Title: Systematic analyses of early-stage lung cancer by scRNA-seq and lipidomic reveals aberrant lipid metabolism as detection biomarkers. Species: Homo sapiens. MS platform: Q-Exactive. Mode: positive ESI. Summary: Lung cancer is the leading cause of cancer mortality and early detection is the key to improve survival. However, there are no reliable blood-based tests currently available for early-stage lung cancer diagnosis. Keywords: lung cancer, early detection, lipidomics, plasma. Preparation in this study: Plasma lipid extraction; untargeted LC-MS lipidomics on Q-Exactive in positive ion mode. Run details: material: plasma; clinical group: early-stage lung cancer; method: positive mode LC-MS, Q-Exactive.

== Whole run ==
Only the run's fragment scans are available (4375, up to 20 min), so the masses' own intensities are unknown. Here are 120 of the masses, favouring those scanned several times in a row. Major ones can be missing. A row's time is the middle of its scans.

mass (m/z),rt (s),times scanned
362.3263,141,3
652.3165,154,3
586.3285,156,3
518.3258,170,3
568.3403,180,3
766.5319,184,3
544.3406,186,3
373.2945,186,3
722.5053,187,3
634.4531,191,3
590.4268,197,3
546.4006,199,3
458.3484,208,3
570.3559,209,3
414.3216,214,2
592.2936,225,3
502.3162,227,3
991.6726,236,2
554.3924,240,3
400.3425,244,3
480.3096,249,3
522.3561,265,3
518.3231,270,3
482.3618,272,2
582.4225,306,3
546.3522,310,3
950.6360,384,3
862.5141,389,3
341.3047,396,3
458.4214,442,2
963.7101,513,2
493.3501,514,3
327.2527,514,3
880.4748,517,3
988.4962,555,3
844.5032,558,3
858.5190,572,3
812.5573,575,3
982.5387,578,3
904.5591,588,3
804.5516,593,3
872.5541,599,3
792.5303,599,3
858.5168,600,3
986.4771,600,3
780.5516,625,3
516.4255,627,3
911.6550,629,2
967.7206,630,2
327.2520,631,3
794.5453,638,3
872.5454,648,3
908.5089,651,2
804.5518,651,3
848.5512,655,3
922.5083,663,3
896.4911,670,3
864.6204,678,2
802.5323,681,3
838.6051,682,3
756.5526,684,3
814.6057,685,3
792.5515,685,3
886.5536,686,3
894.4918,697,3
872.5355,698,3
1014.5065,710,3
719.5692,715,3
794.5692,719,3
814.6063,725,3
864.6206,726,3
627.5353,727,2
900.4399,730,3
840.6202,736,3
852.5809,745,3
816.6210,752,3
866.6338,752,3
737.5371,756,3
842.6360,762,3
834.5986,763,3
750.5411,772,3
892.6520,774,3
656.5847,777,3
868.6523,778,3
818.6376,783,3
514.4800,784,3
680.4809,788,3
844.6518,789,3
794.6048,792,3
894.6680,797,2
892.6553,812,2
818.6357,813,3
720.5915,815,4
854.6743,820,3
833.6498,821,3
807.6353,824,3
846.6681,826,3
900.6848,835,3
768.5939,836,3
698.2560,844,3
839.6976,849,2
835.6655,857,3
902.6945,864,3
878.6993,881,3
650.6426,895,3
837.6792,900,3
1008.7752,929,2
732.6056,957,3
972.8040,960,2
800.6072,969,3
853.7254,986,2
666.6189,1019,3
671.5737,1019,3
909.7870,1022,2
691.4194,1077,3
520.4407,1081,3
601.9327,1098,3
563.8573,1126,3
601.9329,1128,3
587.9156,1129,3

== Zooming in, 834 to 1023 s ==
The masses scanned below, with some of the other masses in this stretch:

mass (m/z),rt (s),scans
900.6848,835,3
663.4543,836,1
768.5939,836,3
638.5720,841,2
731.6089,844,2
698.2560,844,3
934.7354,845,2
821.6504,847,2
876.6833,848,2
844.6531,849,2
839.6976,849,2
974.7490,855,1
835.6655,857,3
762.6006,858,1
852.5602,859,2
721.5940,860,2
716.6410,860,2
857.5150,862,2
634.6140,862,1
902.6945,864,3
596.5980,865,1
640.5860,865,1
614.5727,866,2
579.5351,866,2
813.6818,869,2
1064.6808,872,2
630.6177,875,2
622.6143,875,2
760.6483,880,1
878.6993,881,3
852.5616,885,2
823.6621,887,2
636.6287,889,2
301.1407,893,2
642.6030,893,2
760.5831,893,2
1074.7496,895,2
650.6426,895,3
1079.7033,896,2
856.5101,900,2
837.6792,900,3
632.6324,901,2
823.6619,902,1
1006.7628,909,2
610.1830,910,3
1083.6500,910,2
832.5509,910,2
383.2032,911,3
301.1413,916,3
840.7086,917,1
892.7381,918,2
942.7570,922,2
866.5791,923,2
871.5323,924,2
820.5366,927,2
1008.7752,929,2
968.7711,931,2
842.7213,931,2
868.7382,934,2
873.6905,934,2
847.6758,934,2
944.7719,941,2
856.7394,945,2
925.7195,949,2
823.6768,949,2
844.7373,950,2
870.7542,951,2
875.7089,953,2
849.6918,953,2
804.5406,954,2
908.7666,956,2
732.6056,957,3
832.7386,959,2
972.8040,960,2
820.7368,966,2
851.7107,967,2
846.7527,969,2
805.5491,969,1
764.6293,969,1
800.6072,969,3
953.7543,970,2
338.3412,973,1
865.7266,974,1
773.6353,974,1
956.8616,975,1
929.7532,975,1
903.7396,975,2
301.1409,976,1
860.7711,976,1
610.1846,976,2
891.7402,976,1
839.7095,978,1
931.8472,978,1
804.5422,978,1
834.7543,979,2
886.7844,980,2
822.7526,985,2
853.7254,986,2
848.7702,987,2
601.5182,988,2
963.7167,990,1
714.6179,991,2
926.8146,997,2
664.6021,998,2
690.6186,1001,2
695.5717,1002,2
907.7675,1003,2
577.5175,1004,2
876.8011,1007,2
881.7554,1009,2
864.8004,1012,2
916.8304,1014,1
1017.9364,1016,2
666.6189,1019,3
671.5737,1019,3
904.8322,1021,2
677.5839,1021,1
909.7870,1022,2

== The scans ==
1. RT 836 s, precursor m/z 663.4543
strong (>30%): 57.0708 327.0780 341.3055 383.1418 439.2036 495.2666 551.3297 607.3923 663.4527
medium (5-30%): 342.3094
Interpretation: Likely formula C42H63O4P ([M+H]+, ion C42H64O4P+). Likely class: Organic phosphoric acids and derivatives.
Assigned peaks: 663.4527 C42H64O4P+ (precursor); 607.3923 C38H56O4P+ (loss of C4H8); 551.3297 C34H48O4P+ (loss of C8H16); 495.2666 C30H40O4P+ (loss of C12H24); 439.2036 C26H32O4P+; 383.1418 C22H24O4P+; 327.0780 C18H16O4P+; 57.0708 C4H9+

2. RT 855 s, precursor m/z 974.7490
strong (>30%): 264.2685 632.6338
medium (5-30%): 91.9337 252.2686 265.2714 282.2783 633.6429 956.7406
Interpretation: Likely formula C54H103NO13 ([M+H]+, ion C54H104NO13+). Likely class: Sphingolipids.
Assigned peaks: 956.7406 C54H102NO12+ (loss of H2O); 632.6338 C42H82NO2+; 282.2783 C18H36NO+; 264.2685 C18H34N+; 252.2686 C17H34N+

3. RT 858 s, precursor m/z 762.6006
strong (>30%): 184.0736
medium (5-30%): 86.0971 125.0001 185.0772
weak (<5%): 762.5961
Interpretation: [M+H]+ of PC 34:0, C42H84NO8P (rule-based lipid annotation).
Assigned peaks: 762.5961 C42H85NO8P+ (precursor); 184.0736 C5H15NO4P+; 125.0001 C2H6O4P+; 86.0971 C5H12N+

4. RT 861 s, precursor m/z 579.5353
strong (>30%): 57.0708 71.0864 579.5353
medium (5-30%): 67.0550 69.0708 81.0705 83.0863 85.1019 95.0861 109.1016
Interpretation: Composition C37H71O4+; not identified further. Likely class: Glycerolipids.
Assigned peaks: 579.5353 C37H71O4+ (precursor); 109.1016 C8H13+; 95.0861 C7H11+; 85.1019 C6H13+; 83.0863 C6H11+; 81.0705 C6H9+; 71.0864 C5H11+; 69.0708 C5H9+; 67.0550 C5H7+; 57.0708 C4H9+

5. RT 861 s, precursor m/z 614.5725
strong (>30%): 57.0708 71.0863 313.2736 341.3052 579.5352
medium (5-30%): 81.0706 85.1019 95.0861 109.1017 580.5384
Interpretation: Level 3: DG 16:0_18:0 | C37H72O5 | [M+NH4]+.
Assigned peaks: 579.5352 C37H71O4+ (loss of H2O + NH3); 341.3052 C21H41O3+; 313.2736 C19H37O3+; 109.1017 C8H13+; 95.0861 C7H11+; 85.1019 C6H13+; 81.0706 C6H9+; 71.0863 C5H11+; 57.0708 C4H9+

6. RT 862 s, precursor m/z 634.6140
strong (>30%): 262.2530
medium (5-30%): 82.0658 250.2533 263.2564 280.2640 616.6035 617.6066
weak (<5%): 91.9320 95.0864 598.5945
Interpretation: Likely formula C41H79NO3 ([M+H]+, ion C41H80NO3+). Likely class: Fatty Acyls.
Assigned peaks: 616.6035 C41H78NO2+ (loss of H2O); 598.5945 C41H76NO+ (loss of 2 H2O); 280.2640 C18H34NO+; 262.2530 C18H32N+; 250.2533 C17H32N+; 95.0864 C7H11+; 82.0658 C5H8N+

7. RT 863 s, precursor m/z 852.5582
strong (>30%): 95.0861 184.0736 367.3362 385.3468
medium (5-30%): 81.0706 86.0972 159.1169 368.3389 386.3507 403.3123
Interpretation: Level 3: PC 42:11 | C50H78NO8P | [M+H]+.
Assigned peaks: 385.3468 C27H45O+; 367.3362 C27H43+; 184.0736 C5H15NO4P+; 159.1169 C12H15+; 95.0861 C7H11+; 86.0972 C5H12N+; 81.0706 C6H9+

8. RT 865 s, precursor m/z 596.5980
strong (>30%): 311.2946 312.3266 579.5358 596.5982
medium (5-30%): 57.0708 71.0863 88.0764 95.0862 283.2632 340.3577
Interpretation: Composition C38H78NO3+; not identified further.
Assigned peaks: 596.5982 C38H78NO3+ (precursor); 340.3577 C22H46NO+; 312.3266 C20H42NO+; 311.2946 C20H39O2+; 283.2632 C18H35O2+; 95.0862 C7H11+; 71.0863 C5H11+; 57.0708 C4H9+

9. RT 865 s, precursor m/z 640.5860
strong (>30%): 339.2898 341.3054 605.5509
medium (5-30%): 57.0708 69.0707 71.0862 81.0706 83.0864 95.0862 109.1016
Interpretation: Composition C39H78NO5+; not identified further. Likely class: Glycerolipids.
Assigned peaks: 605.5509 C39H73O4+ (loss of H2O + NH3); 341.3054 C21H41O3+; 339.2898 C21H39O3+; 109.1016 C8H13+; 95.0862 C7H11+; 83.0864 C6H11+; 81.0706 C6H9+; 71.0862 C5H11+; 69.0707 C5H9+; 57.0708 C4H9+

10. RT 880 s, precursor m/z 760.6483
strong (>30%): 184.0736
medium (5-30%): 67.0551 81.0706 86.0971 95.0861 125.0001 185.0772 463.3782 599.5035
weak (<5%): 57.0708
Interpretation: Fragments with one fitting formula: 95.0861 C7H11+, 86.0971 C5H12N+, 81.0706 C6H9+, 67.0551 C5H7+.

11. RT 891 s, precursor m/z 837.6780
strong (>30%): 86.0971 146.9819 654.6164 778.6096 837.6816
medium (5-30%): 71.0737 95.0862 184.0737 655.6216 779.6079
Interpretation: Likely formula C47H95N2O6P ([M+Na]+, ion C47H95N2NaO6P+). Likely class: Sphingolipids.
Assigned peaks: 837.6816 C47H95N2NaO6P+ (precursor); 779.6079 C43H85N2NaO6P+ (loss of C4H10); 778.6096 C44H86NNaO6P+ (loss of C3H9N); 95.0862 C7H11+; 86.0971 C5H12N+

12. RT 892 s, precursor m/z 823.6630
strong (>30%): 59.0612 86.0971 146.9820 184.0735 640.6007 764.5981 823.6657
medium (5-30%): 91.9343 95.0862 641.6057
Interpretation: Ion formula probably C46H93N2NaO6P+. A better scan would help confirm this.
Assigned peaks: 823.6657 C46H93N2NaO6P+ (precursor); 764.5981 C43H84NNaO6P+ (loss of C3H9N); 95.0862 C7H11+; 86.0971 C5H12N+; 59.0612 C2H7N2+

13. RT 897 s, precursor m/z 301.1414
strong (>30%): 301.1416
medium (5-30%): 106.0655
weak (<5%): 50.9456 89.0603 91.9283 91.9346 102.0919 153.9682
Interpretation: Ion formula probably C16H22NaO4+. A better scan would help confirm this.

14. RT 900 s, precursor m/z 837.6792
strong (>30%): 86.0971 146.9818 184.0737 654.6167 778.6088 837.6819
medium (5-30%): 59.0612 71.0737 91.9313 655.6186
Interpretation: Likely formula C47H95N2O6P ([M+Na]+, ion C47H95N2NaO6P+). Likely class: Sphingolipids.
Assigned peaks: 837.6819 C47H95N2NaO6P+ (precursor); 778.6088 C44H86NNaO6P+ (loss of C3H9N); 86.0971 C5H12N+; 59.0612 C2H7N2+

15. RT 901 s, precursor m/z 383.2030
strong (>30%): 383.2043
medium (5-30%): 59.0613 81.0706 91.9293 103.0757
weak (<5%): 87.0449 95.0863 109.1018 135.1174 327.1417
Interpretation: [M+Na]+ of C18H32O7, probably Tributyl citrate, CCCCOC(=O)CC(O)(CC(=O)OCCCC)C(=O)OCCCC. A better scan would help confirm this.
Ranked candidates for C18H32O7 [M+Na]+: Tributyl citrate, CCCCOC(=O)CC(O)(CC(=O)OCCCC)C(=O)OCCCC (0.74); not listed (0.26)
Assigned peaks: 383.2043 C18H32NaO7+ (precursor); 327.1417 C14H24NaO7+ (loss of C4H8); 135.1174 C10H15+; 109.1018 C8H13+; 103.0757 C5H11O2+; 95.0863 C7H11+; 87.0449 C4H7O2+; 81.0706 C6H9+

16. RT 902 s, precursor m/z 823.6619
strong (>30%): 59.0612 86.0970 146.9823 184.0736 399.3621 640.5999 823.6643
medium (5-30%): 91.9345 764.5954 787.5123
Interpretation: Neutral losses: C3H9N to 764.5954. Fragments with one fitting formula: 86.0970 C5H12N+, 59.0612 C2H7N2+.

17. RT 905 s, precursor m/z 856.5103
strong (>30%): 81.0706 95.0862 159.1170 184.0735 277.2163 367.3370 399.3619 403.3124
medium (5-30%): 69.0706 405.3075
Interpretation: Fragments with one fitting formula: 95.0862 C7H11+, 81.0706 C6H9+, 69.0706 C5H9+.

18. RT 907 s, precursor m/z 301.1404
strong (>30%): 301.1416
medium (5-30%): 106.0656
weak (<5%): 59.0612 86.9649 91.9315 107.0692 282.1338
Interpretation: Ion formula probably C16H22NaO4+. A better scan would help confirm this.

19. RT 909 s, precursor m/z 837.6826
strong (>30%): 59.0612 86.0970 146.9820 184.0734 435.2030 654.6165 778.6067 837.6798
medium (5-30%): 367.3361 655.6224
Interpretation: Likely formula C47H95N2O6P ([M+Na]+, ion C47H95N2NaO6P+). Likely class: Sphingolipids.
Assigned peaks: 837.6798 C47H95N2NaO6P+ (precursor); 778.6067 C44H86NNaO6P+ (loss of C3H9N); 86.0970 C5H12N+; 59.0612 C2H7N2+

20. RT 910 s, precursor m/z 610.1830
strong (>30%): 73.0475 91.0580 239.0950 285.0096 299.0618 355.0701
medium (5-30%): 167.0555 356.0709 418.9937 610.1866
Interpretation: Likely siloxane background ion.

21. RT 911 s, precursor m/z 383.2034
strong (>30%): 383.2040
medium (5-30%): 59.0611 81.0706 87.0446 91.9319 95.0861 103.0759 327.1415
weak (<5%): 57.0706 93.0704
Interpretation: [M+Na]+ of C18H32O7, probably Tributyl citrate, CCCCOC(=O)CC(O)(CC(=O)OCCCC)C(=O)OCCCC. A better scan would help confirm this.
Ranked candidates for C18H32O7 [M+Na]+: Tributyl citrate, CCCCOC(=O)CC(O)(CC(=O)OCCCC)C(=O)OCCCC (0.74); not listed (0.26)
Assigned peaks: 383.2040 C18H32NaO7+ (precursor); 327.1415 C14H24NaO7+ (loss of C4H8); 103.0759 C5H11O2+; 95.0861 C7H11+; 93.0704 C7H9+; 87.0446 C4H7O2+; 81.0706 C6H9+; 57.0706 C4H9+

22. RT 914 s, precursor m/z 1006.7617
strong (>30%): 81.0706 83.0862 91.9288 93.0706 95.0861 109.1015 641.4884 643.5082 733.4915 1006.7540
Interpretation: Fragments with one fitting formula: 109.1015 C8H13+, 95.0861 C7H11+, 93.0706 C7H9+, 83.0862 C6H11+, 81.0706 C6H9+.

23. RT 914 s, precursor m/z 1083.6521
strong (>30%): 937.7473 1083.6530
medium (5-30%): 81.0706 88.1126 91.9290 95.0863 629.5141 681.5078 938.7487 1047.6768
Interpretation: Neutral losses: HCl to 1047.6768. Fragments with one fitting formula: 95.0863 C7H11+, 88.1126 C5H14N+, 81.0706 C6H9+.

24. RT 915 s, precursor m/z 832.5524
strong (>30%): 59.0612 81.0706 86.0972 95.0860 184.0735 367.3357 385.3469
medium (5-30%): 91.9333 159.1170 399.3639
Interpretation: Fragments with one fitting formula: 95.0860 C7H11+, 86.0972 C5H12N+, 81.0706 C6H9+, 59.0612 C2H7N2+.

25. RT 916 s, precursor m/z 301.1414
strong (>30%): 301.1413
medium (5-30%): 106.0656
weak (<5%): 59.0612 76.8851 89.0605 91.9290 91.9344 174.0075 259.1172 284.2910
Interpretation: Ion formula probably C16H22NaO4+. A better scan would help confirm this.

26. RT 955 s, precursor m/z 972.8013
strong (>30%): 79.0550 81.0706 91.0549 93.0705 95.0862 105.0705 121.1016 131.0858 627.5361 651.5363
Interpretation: Lipid: TG 60:10 (C63H102O6, [M+NH4]+).
Assigned peaks: 651.5363 C43H71O4+; 627.5361 C41H71O4+; 131.0858 C10H11+; 121.1016 C9H13+; 105.0705 C8H9+; 95.0862 C7H11+; 93.0705 C7H9+; 91.0549 C7H7+; 81.0706 C6H9+; 79.0550 C6H7+

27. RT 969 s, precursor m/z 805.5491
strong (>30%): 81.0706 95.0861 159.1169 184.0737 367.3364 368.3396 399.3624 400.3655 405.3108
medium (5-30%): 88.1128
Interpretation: Fragments with one fitting formula: 95.0861 C7H11+, 88.1128 C5H14N+, 81.0706 C6H9+.

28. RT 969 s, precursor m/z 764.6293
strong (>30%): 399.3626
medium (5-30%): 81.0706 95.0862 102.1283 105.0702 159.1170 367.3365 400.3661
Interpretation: Fragments with one fitting formula: 105.0702 C8H9+, 102.1283 C6H16N+, 95.0862 C7H11+, 81.0706 C6H9+.

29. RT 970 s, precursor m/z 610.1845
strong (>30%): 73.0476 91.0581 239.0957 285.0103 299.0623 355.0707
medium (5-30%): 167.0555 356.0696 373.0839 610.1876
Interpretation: Likely siloxane background ion.

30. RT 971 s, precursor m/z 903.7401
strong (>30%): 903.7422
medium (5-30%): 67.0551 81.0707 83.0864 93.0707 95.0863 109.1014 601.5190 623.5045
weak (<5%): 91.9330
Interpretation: Ion formula probably C57H100NaO6+.
Assigned peaks: 903.7422 C57H100NaO6+ (precursor); 109.1014 C8H13+; 95.0863 C7H11+; 93.0707 C7H9+; 83.0864 C6H11+; 81.0707 C6H9+; 67.0551 C5H7+

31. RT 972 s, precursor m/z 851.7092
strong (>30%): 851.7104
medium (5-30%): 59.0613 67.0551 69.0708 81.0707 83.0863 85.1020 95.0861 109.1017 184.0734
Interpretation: Fragments with one fitting formula: 109.1017 C8H13+, 95.0861 C7H11+, 85.1020 C6H13+, 83.0863 C6H11+, 81.0707 C6H9+, 69.0708 C5H9+, 67.0551 C5H7+, 59.0613 C2H7N2+.

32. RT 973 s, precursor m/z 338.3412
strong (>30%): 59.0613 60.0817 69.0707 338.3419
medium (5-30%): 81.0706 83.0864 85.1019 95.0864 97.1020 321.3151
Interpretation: Likely formula C22H43NO ([M+H]+, ion C22H44NO+).
Assigned peaks: 338.3419 C22H44NO+ (precursor); 321.3151 C22H41O+ (loss of NH3); 97.1020 C7H13+; 95.0864 C7H11+; 85.1019 C6H13+; 83.0864 C6H11+; 81.0706 C6H9+; 69.0707 C5H9+; 60.0817 C3H10N+

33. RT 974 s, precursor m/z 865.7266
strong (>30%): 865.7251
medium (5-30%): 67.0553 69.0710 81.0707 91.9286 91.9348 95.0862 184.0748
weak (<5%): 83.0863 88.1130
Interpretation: Fragments with one fitting formula: 95.0862 C7H11+, 88.1130 C5H14N+, 83.0863 C6H11+, 81.0707 C6H9+, 69.0710 C5H9+, 67.0553 C5H7+.

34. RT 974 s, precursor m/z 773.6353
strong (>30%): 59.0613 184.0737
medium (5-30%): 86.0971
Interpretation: Fragments with one fitting formula: 86.0971 C5H12N+, 59.0613 C2H7N2+.

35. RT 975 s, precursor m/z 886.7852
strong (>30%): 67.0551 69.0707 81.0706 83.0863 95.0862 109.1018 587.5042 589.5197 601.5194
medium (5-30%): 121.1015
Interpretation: Level 3: TG 53:4 | C56H100O6 | [M+NH4]+.
Assigned peaks: 601.5194 C39H69O4+; 589.5197 C38H69O4+; 587.5042 C38H67O4+; 121.1015 C9H13+; 109.1018 C8H13+; 95.0862 C7H11+; 83.0863 C6H11+; 81.0706 C6H9+; 69.0707 C5H9+; 67.0551 C5H7+

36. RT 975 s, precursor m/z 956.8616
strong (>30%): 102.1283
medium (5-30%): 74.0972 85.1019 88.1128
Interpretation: Ion formula probably C61H114NO6+.
Assigned peaks: 85.1019 C6H13+

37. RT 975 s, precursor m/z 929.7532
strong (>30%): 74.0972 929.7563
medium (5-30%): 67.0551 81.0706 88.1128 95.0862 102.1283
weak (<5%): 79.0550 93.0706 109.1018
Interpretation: Ion formula probably C59H102NaO6+.

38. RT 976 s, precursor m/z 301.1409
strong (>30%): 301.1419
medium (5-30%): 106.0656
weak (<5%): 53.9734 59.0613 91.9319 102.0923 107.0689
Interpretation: Ion formula probably C16H22NaO4+. A better scan would help confirm this.

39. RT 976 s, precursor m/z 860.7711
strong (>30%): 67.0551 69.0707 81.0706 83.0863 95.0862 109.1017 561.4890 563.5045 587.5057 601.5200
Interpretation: Lipid: TG 51:3 (C54H98O6, [M+NH4]+).
Assigned peaks: 601.5200 C39H69O4+; 587.5057 C38H67O4+; 563.5045 C36H67O4+; 561.4890 C36H65O4+; 109.1017 C8H13+; 95.0862 C7H11+; 83.0863 C6H11+; 81.0706 C6H9+; 69.0707 C5H9+; 67.0551 C5H7+

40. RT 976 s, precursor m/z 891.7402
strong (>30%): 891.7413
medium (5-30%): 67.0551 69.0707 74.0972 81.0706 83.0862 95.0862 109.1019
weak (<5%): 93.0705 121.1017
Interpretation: Comes out with scan 35, and the two masses fit one molecule, C56H100O6, as [M+NH4]+ there and [M+Na]+ here. The ion is then C56H100NaO6+.
Assigned peaks: 891.7413 C56H100NaO6+ (precursor); 121.1017 C9H13+; 109.1019 C8H13+; 95.0862 C7H11+; 93.0705 C7H9+; 83.0862 C6H11+; 81.0706 C6H9+; 69.0707 C5H9+; 67.0551 C5H7+

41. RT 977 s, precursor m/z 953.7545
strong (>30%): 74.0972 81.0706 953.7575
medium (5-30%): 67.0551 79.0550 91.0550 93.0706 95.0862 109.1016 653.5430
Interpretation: Ion formula probably C61H102NaO6+. A better scan would help confirm this.
Assigned peaks: 953.7575 C61H102NaO6+ (precursor); 109.1016 C8H13+; 95.0862 C7H11+; 93.0706 C7H9+; 91.0550 C7H7+; 81.0706 C6H9+; 79.0550 C6H7+; 67.0551 C5H7+

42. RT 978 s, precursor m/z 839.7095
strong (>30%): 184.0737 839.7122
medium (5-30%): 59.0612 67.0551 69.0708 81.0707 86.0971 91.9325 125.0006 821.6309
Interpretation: Fragments with one fitting formula: 86.0971 C5H12N+, 81.0707 C6H9+, 69.0708 C5H9+, 67.0551 C5H7+, 59.0612 C2H7N2+.

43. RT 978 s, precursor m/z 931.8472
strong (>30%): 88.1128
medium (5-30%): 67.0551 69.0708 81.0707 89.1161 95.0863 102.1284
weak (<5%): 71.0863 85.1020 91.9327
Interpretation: Fragments with one fitting formula: 102.1284 C6H16N+, 95.0863 C7H11+, 88.1128 C5H14N+, 81.0707 C6H9+, 69.0708 C5H9+, 67.0551 C5H7+.

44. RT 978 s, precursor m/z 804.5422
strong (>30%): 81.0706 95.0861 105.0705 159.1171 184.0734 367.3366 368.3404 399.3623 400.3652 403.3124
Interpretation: Fragments with one fitting formula: 105.0705 C8H9+, 95.0861 C7H11+, 81.0706 C6H9+.

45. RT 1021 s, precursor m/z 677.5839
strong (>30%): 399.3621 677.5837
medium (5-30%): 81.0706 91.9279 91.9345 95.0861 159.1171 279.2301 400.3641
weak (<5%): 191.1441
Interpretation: Likely formula C44H78O3 ([M+Na]+, ion C44H78NaO3+). Likely class: Steroids and steroid derivatives. This ion alone may not settle the call.
Assigned peaks: 677.5837 C44H78NaO3+ (precursor); 279.2301 C16H32NaO2+; 191.1441 C13H19O+; 159.1171 C12H15+; 95.0861 C7H11+; 81.0706 C6H9+

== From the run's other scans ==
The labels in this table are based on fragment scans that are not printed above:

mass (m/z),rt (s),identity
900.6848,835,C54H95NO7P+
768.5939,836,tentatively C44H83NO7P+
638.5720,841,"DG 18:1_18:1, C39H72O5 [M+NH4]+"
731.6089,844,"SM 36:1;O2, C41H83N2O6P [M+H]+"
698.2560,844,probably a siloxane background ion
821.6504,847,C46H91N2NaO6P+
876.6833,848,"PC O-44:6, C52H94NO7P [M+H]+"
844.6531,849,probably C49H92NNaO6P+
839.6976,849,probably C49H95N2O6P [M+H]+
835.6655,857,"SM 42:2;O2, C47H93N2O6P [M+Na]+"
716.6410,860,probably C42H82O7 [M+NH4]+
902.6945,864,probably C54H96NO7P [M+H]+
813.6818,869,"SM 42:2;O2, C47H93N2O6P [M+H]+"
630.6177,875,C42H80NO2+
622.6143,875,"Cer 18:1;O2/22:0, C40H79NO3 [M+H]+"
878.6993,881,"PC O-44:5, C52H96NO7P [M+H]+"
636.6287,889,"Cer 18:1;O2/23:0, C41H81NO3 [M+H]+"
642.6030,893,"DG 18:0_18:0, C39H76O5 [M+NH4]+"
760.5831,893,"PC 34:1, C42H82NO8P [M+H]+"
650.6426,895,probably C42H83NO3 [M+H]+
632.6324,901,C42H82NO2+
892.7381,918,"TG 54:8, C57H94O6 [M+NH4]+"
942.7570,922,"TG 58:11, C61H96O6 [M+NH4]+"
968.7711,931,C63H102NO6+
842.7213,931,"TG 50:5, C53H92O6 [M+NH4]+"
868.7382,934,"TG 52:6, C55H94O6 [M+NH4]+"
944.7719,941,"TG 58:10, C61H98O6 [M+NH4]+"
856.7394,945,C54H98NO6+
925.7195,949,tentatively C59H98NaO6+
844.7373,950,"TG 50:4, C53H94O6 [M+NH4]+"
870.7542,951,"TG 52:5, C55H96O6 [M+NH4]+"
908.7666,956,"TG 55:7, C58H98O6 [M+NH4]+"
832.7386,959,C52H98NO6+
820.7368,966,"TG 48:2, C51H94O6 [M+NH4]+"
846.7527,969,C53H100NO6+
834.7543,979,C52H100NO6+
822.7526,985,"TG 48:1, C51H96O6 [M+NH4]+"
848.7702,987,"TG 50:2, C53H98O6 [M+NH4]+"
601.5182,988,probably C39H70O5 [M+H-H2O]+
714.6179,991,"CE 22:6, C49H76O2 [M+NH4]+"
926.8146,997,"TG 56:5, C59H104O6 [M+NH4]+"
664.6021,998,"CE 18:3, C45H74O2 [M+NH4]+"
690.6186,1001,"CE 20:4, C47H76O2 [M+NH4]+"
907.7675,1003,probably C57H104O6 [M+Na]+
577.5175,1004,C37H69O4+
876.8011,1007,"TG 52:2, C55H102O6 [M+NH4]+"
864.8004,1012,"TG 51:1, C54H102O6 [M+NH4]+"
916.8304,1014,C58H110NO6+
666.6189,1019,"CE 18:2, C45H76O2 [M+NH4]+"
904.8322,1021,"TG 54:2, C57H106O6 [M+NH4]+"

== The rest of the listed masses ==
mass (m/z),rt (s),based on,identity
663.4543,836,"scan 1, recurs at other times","probably C42H63O4P [M+H]+ (perhaps background, or a peak's tail)"
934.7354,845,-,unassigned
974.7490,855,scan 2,probably C54H103NO13 [M+H]+
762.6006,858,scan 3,"PC 34:0, C42H84NO8P [M+H]+"
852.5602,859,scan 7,"PC 42:11, C50H78NO8P [M+H]+"
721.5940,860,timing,probably [M+Na]+ of the molecule that gives 716.6410 (C42H82O7)
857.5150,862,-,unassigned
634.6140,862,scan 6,probably C41H79NO3 [M+H]+
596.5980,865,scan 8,C38H78NO3+
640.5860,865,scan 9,C39H78NO5+
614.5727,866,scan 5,"DG 16:0_18:0, C37H72O5 [M+NH4]+"
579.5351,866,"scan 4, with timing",probably [M+H-H2O]+ of the molecule that gives 614.5727 (DG 16:0_18:0)
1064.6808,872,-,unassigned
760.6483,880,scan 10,unassigned
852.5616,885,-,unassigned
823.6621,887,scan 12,tentatively C46H93N2NaO6P+
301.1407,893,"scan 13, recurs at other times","tentatively C16H22NaO4+ (perhaps background, or a peak's tail)"
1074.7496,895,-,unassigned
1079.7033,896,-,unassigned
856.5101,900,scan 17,unassigned
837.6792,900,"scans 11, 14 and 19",probably C47H95N2O6P [M+Na]+
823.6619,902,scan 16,unassigned
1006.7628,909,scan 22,unassigned
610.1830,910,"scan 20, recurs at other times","probably a siloxane background ion (perhaps background, or a peak's tail)"
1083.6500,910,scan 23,unassigned
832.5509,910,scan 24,unassigned
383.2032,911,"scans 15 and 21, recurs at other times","likely Tributyl citrate, C18H32O7 [M+Na]+, usually a lab contaminant (perhaps background, or a peak's tail)"
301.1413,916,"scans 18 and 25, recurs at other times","tentatively C16H22NaO4+ (perhaps background, or a peak's tail)"
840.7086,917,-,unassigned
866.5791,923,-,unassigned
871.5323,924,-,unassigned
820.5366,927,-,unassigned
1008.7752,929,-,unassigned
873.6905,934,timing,probably [M+Na]+ of the molecule that gives 868.7382 (TG 52:6)
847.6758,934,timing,probably [M+Na]+ of the molecule that gives 842.7213 (TG 50:5)
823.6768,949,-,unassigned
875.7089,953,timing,probably [M+Na]+ of the molecule that gives 870.7542 (TG 52:5)
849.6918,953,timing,probably [M+Na]+ of the molecule that gives 844.7373 (TG 50:4)
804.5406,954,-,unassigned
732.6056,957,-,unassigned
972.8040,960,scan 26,"TG 60:10, C63H102O6 [M+NH4]+"
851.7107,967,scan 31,unassigned
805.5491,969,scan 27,unassigned
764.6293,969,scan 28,unassigned
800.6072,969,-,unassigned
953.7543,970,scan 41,tentatively C61H102NaO6+
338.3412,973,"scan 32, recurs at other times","probably C22H43NO [M+H]+ (perhaps background, or a peak's tail)"
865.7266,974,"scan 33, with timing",probably [M+Na]+ of the molecule that gives 860.7711 (TG 51:3)
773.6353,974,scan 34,unassigned
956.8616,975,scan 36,tentatively C61H114NO6+
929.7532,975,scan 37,tentatively C59H102NaO6+
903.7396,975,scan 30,tentatively C57H100NaO6+
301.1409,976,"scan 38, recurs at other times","tentatively C16H22NaO4+ (perhaps background, or a peak's tail)"
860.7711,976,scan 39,"TG 51:3, C54H98O6 [M+NH4]+"
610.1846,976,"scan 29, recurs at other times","probably a siloxane background ion (perhaps background, or a peak's tail)"
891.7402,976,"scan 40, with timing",probably [M+Na]+ of the molecule that gives 886.7844 (TG 53:4)
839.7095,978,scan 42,unassigned
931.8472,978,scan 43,unassigned
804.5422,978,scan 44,unassigned
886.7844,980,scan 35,"TG 53:4, C56H100O6 [M+NH4]+"
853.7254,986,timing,probably [M+Na]+ of the molecule that gives 848.7702 (TG 50:2)
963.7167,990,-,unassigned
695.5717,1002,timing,probably [M+Na]+ of the molecule that gives 690.6186 (CE 20:4)
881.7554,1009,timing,probably [M+Na]+ of the molecule that gives 876.8011 (TG 52:2)
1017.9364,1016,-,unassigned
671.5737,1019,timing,probably [M+Na]+ of the molecule that gives 666.6189 (CE 18:2)
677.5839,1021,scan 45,probably C44H78O3 [M+Na]+
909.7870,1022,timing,probably [M+Na]+ of the molecule that gives 904.8322 (TG 54:2)

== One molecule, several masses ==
- At 860 s, 2 masses probably come from one molecule, C42H82O7: 716.6410 [M+NH4]+ and 721.5940 [M+Na]+.
- At 866 s, 2 masses probably come from one molecule, DG 16:0_18:0 (C37H72O5): 614.5727 [M+NH4]+ and 579.5351 [M+H-H2O]+.
- At 931 s, 2 masses probably come from one molecule, TG 50:5 (C53H92O6): 842.7213 [M+NH4]+ and 847.6758 [M+Na]+.
- At 934 s, 2 masses probably come from one molecule, TG 52:6 (C55H94O6): 868.7382 [M+NH4]+ and 873.6905 [M+Na]+.
- At 950 s, 2 masses probably come from one molecule, TG 50:4 (C53H94O6): 844.7373 [M+NH4]+ and 849.6918 [M+Na]+.
- At 951 s, 2 masses probably come from one molecule, TG 52:5 (C55H96O6): 870.7542 [M+NH4]+ and 875.7089 [M+Na]+.
- At 976 s, 2 masses probably come from one molecule, TG 51:3 (C54H98O6): 860.7711 [M+NH4]+ and 865.7266 [M+Na]+.
- At 980 s, 2 masses probably come from one molecule, TG 53:4 (C56H100O6): 886.7844 [M+NH4]+ and 891.7402 [M+Na]+.
- At 987 s, 2 masses probably come from one molecule, TG 50:2 (C53H98O6): 848.7702 [M+NH4]+ and 853.7254 [M+Na]+.
- At 1001 s, 2 masses probably come from one molecule, CE 20:4 (C47H76O2): 690.6186 [M+NH4]+ and 695.5717 [M+Na]+.
- At 1007 s, 2 masses probably come from one molecule, TG 52:2 (C55H102O6): 876.8011 [M+NH4]+ and 881.7554 [M+Na]+.
- At 1019 s, 2 masses probably come from one molecule, CE 18:2 (C45H76O2): 666.6189 [M+NH4]+ and 671.5737 [M+Na]+.
- At 1021 s, 2 masses probably come from one molecule, TG 54:2 (C57H106O6): 904.8322 [M+NH4]+ and 909.7870 [M+Na]+.